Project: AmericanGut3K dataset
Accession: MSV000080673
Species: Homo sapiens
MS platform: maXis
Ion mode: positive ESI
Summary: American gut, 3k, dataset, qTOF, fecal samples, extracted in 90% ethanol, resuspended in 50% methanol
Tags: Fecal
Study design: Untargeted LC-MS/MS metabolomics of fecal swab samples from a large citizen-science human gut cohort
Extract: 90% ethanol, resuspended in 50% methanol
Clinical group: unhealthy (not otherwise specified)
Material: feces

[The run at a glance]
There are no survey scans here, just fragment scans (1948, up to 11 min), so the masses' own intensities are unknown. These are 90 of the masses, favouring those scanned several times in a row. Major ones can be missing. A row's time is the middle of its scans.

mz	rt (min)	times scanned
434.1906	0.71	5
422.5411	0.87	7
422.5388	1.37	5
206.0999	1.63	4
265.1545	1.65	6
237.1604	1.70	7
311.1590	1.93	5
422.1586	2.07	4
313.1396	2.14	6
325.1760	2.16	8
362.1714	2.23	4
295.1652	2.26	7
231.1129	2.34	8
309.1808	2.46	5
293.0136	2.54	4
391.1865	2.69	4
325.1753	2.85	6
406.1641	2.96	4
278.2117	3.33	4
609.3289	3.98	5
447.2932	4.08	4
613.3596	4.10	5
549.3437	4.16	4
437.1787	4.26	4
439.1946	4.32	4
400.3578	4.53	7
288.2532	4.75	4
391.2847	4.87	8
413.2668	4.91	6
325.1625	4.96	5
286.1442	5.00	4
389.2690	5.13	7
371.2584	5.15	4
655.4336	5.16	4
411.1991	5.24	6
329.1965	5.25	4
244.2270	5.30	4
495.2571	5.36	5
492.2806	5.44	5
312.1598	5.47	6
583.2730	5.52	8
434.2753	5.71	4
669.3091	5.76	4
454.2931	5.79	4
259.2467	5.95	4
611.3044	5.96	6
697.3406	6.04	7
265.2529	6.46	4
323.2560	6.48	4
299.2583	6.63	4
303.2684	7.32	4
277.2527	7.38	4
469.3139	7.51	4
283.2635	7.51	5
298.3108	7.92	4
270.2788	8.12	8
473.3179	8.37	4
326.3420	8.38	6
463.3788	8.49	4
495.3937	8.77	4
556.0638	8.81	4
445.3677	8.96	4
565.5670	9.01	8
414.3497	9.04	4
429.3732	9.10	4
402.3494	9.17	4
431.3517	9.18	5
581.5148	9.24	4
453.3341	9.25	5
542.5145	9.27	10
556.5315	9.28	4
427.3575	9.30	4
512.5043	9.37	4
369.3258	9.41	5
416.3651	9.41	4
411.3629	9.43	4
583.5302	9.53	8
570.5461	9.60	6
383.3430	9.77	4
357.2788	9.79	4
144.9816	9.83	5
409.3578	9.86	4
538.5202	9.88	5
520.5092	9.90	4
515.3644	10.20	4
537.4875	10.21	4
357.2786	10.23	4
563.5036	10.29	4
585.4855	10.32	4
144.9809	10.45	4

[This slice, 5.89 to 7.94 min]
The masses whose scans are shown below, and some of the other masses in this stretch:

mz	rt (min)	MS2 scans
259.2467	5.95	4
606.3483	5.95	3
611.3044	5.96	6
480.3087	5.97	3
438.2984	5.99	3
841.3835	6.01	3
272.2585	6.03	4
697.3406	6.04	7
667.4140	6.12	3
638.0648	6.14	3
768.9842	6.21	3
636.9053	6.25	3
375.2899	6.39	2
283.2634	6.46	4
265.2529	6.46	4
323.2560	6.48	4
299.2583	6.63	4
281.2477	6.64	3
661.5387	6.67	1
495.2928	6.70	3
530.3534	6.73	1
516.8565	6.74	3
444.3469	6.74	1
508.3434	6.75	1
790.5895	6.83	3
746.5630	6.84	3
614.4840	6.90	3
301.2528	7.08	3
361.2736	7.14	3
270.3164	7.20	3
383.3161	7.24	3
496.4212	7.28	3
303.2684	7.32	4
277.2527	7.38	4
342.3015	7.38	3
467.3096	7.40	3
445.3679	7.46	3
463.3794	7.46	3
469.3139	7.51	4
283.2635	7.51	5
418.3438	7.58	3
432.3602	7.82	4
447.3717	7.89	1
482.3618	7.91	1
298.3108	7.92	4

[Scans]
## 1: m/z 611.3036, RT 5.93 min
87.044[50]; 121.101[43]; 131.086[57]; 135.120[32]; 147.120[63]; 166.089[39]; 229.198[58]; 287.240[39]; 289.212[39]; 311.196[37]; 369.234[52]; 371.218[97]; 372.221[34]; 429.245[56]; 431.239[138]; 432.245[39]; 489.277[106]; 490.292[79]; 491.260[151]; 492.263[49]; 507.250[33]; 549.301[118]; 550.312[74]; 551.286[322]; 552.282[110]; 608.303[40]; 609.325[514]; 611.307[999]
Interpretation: Tentative composition C29H48NaO12+. This scan alone may not settle the call.

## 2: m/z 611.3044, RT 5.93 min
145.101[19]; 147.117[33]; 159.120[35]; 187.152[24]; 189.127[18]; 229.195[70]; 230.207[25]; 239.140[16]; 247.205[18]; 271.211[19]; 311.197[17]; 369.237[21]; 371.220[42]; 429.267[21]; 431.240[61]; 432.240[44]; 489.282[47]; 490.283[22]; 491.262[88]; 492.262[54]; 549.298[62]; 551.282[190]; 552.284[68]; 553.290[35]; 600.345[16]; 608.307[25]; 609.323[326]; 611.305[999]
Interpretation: Tentative composition C29H48NaO12+. This scan alone may not settle the call.

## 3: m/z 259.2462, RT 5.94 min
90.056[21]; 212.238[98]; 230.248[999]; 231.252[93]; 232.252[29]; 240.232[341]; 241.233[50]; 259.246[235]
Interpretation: Tentative composition C15H32NO2+. What was isolated is the M+1 isotope of that ion. Confidence 0.67.

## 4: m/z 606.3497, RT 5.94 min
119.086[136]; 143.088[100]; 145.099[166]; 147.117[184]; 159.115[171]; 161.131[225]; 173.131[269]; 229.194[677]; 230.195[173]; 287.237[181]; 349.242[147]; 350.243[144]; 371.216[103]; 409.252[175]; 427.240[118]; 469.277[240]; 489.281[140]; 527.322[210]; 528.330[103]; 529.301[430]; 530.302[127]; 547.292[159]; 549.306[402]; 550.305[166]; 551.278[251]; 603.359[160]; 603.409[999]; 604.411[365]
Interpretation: Tentative composition C29H52NO12+. This scan alone may not settle the call. Much of the strong signal is not assigned to this ion.

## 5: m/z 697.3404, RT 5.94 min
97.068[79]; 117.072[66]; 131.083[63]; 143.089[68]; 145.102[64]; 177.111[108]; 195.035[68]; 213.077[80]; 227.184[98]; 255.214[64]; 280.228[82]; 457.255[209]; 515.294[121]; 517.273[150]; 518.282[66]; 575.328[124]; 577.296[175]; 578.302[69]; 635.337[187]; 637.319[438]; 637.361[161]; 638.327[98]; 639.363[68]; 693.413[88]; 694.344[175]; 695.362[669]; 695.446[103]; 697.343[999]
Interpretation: Tentative composition C33H54NaO14+. This scan alone may not settle the call.

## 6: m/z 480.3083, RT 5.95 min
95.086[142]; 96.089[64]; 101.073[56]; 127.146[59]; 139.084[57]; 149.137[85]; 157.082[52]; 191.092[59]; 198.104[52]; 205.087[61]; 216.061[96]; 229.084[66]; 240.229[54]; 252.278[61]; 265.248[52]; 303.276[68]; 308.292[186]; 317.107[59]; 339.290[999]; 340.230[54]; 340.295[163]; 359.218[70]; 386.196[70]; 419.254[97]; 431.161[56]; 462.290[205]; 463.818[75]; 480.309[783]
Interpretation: [M+H]+ of LPE 18:1, C23H46NO7P (rule-based lipid annotation). The chain is known only by its carbons and double bonds.
Annotated peaks:
480.309: C23H47NO7P+ (precursor)
339.290: C21H39O3+
229.084: C7H18O6P+
205.087: C12H13O3+
95.086: C7H11+

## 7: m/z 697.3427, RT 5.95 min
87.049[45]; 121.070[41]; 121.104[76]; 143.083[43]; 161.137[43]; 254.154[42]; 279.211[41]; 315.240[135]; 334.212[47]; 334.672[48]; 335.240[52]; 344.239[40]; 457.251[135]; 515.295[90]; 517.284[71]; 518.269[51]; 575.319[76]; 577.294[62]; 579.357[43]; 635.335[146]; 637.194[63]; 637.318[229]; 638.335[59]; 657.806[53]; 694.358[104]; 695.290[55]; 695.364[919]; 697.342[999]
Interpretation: Tentative composition C33H54NaO14+. This scan alone may not settle the call.

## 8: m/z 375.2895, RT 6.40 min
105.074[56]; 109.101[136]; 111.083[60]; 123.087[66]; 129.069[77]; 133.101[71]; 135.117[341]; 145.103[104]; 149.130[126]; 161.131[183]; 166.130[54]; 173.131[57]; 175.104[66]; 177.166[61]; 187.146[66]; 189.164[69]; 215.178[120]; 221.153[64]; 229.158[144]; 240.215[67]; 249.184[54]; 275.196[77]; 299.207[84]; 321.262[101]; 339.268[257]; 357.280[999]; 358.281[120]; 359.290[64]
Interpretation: Ion formula C24H39O3+; adduct and structure open. Confidence 1.00.
Annotated peaks:
357.280: C24H37O2+ (H2O lost)
339.268: C24H35O+ (2 H2O lost)
229.158: C16H21O+
221.153: C14H21O2+
189.164: C14H21+
135.117: C10H15+
133.101: C10H13+
129.069: C10H9+
109.101: C8H13+
Possible structures (probability):
CC(CCC(=O)O)C1CCC2C3C(=O)CC4CCCCC4(C)C3CCC12C as [M+H]+ (5%)
Hyodeoxycholic acid, CC(CCC(=O)O)C1CCC2C3CC(O)C4CC(O)CCC4(C)C3CCC12C as [M+H-H2O]+ (4%)
CC(CCC(=O)O)C1CCC2C3CCC4CCCCC4(C)C3CC(=O)C12C as [M+H]+ (4%)
none of these (87%)

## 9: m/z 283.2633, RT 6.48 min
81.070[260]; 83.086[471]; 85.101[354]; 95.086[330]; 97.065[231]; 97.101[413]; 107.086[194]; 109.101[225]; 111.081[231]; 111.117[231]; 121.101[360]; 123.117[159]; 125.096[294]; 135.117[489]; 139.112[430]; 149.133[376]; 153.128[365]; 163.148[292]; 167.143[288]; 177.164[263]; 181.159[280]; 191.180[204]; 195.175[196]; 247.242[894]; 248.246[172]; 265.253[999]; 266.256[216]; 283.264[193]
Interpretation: Ion formula C18H35O2+; adduct and structure open. Confidence 1.00.
Annotated peaks:
283.264: C18H35O2+ (precursor)
265.253: C18H33O+ (H2O lost)
247.242: C18H31+ (2 H2O lost)
195.175: C13H23O+ (C5H12O lost)
181.159: C12H21O+
167.143: C11H19O+
153.128: C10H17O+
149.133: C11H17+
139.112: C9H15O+
135.117: C10H15+
125.096: C8H13O+
123.117: C9H15+
121.101: C9H13+
111.117: C8H15+
111.081: C7H11O+
109.101: C8H13+
107.086: C8H11+
97.101: C7H13+
97.065: C6H9O+
95.086: C7H11+
85.101: C6H13+
83.086: C6H11+
81.070: C6H9+

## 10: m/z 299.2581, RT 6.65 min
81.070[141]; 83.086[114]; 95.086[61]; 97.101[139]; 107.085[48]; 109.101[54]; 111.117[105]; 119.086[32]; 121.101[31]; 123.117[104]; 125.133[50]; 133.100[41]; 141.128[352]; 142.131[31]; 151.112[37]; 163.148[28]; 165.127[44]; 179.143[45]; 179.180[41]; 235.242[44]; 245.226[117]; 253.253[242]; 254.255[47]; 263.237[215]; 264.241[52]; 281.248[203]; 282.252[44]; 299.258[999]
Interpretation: Ion formula C18H35O3+; adduct and structure open. Confidence 1.00. Class: Fatty Acyls.
Annotated peaks:
299.258: C18H35O3+ (precursor)
281.248: C18H33O2+ (H2O lost)
263.237: C18H31O+ (2 H2O lost)
253.253: C17H33O+ (CH2O2 lost)
245.226: C18H29+ (3 H2O lost)
235.242: C17H31+ (CH2O2 + H2O lost)
179.180: C13H23+
163.148: C12H19+
151.112: C10H15O+
141.128: C9H17O+
133.100: C10H13+
125.133: C9H17+
123.117: C9H15+
121.101: C9H13+
119.086: C9H11+
111.117: C8H15+
109.101: C8H13+
107.085: C8H11+
97.101: C7H13+
95.086: C7H11+
83.086: C6H11+
81.070: C6H9+

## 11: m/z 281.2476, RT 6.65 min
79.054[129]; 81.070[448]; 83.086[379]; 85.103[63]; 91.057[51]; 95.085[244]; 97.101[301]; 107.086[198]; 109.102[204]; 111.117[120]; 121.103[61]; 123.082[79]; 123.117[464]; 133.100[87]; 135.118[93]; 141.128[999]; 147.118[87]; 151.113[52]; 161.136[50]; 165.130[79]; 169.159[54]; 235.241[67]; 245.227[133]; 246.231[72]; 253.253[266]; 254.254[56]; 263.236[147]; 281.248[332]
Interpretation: Ion formula C18H33O2+; adduct and structure open. Confidence 1.00.
Annotated peaks:
281.248: C18H33O2+ (precursor)
253.253: C17H33O+ (CO lost)
245.227: C18H29+ (2 H2O lost)
169.159: C11H21O+
141.128: C9H17O+
123.117: C9H15+
111.117: C8H15+
109.102: C8H13+
107.086: C8H11+
97.101: C7H13+
95.085: C7H11+
83.086: C6H11+
81.070: C6H9+
79.054: C6H7+

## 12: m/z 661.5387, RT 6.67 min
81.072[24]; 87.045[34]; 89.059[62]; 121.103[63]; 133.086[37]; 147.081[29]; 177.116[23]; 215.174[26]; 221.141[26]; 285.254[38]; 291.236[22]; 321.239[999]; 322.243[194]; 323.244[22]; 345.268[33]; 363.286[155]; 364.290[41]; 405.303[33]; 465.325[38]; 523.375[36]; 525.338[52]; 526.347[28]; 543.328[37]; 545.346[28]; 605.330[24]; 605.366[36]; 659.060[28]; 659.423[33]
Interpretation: Tentative composition C39H74NaO6+.
Annotated peaks:
363.286: C21H40NaO3+
321.239: C18H34NaO3+

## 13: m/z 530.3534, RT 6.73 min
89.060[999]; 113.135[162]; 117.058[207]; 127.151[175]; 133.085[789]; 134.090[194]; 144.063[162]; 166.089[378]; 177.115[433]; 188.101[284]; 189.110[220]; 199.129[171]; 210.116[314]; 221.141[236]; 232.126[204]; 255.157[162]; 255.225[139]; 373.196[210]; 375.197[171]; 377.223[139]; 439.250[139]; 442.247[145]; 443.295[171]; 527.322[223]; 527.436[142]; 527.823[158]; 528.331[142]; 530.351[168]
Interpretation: Tentative composition C24H52NO11+. This spectrum alone may not be enough to confirm it.

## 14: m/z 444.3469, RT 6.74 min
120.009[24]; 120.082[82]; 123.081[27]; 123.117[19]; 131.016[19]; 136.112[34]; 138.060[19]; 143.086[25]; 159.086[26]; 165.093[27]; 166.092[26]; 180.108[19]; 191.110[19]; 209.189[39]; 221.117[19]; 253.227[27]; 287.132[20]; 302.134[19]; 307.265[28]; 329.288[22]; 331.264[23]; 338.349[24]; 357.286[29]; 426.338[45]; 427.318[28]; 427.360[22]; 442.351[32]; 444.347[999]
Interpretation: Tentative composition C28H46NO3+.

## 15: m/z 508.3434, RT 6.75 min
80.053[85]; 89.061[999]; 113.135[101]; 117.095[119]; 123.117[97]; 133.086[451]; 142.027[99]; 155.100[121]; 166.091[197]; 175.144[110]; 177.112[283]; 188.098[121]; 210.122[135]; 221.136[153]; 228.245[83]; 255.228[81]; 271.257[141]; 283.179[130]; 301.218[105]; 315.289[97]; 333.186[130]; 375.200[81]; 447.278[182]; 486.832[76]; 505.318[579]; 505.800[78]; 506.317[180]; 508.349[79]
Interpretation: Low-mass fragments fit 133.086 C6H13O3+, 123.117 C9H15+. Commonly read as 133.086 (polyethylene glycol unit), though other structures fit.

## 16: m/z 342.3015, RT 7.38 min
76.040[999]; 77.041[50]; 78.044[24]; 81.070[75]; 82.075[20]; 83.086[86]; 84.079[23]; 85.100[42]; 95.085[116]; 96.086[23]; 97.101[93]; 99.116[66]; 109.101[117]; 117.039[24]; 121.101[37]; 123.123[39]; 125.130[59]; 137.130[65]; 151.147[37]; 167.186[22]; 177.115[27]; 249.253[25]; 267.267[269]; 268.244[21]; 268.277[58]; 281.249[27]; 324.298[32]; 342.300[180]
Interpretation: [M+H]+ of C20H39NO3; probably N-octadecanoyl-glycine, CCCCCCCCCCCCCCCCCC(=O)NCC(=O)O or a near isomer. Confidence 0.84.
Annotated peaks:
342.300: C20H40NO3+ (precursor)
109.101: C8H13+
99.116: C7H15+
97.101: C7H13+
95.085: C7H11+
85.100: C6H13+
83.086: C6H11+
81.070: C6H9+
76.040: C2H6NO2+

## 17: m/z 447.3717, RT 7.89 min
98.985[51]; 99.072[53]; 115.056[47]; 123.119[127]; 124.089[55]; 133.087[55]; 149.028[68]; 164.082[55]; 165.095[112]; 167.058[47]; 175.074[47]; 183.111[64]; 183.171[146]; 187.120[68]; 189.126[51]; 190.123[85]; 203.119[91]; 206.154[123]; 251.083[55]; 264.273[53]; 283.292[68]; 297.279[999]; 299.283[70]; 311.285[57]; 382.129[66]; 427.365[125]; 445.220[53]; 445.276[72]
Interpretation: Losses from the precursor: HF to 427.365. Low-mass fragments fit 164.082 C8H10N3O+, 133.087 C6H13O3+.

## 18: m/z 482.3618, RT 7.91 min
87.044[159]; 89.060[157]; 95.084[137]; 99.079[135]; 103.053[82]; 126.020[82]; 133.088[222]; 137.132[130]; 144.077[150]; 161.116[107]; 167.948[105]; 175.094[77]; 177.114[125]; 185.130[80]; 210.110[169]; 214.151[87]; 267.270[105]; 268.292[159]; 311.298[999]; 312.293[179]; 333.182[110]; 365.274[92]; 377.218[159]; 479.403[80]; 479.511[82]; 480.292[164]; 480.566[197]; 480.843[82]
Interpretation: Low-mass fragments fit 144.077 C5H10N3O2+, 137.132 C10H17+, 89.060 C4H9O2+, 87.044 C4H7O2+. Commonly read as 89.060 (polyethylene glycol unit), though other structures fit.

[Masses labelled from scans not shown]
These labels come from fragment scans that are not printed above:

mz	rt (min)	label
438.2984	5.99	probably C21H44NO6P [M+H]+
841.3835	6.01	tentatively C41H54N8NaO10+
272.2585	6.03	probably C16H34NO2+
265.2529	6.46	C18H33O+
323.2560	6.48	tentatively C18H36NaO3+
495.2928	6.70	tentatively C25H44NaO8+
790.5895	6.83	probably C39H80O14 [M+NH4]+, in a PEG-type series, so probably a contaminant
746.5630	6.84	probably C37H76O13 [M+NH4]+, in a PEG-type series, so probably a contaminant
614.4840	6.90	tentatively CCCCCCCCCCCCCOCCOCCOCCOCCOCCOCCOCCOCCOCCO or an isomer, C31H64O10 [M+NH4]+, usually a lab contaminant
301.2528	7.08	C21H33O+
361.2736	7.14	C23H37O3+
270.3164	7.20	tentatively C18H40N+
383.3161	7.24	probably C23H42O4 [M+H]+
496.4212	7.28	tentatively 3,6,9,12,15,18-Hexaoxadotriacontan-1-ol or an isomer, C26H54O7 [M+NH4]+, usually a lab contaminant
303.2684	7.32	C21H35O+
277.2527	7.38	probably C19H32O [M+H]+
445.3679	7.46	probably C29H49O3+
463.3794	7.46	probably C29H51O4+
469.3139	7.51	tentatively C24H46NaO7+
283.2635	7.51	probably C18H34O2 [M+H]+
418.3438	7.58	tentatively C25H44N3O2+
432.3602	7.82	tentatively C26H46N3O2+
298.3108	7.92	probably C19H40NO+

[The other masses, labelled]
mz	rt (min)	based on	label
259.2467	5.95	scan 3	perhaps an isotope peak of C15H32NO2+
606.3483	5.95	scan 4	tentatively C29H52NO12+ (the spectrum may be mixed)
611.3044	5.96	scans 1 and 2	tentatively C29H48NaO12+
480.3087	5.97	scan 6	LPE 18:1, C23H46NO7P [M+H]+
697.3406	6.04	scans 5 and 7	tentatively C33H54NaO14+
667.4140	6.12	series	probably an ethoxylated polymer, one of a series with steps of C2H4O
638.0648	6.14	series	probably an ethoxylated polymer, one of a series with steps of C2H4O
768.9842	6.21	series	probably an ethoxylated polymer, one of a series with steps of C2H4O
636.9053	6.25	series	probably an ethoxylated polymer, one of a series with steps of C2H4O
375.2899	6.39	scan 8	C24H39O3+
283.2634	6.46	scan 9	C18H35O2+
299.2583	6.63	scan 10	C18H35O3+
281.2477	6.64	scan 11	C18H33O2+
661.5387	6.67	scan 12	tentatively C39H74NaO6+
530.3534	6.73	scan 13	tentatively C24H52NO11+
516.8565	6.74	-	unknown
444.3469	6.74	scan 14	tentatively C28H46NO3+
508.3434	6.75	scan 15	unknown
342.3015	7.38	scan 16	likely N-octadecanoyl-glycine or an isomer, C20H39NO3 [M+H]+
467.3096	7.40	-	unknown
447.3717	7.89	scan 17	unknown
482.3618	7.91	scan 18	unknown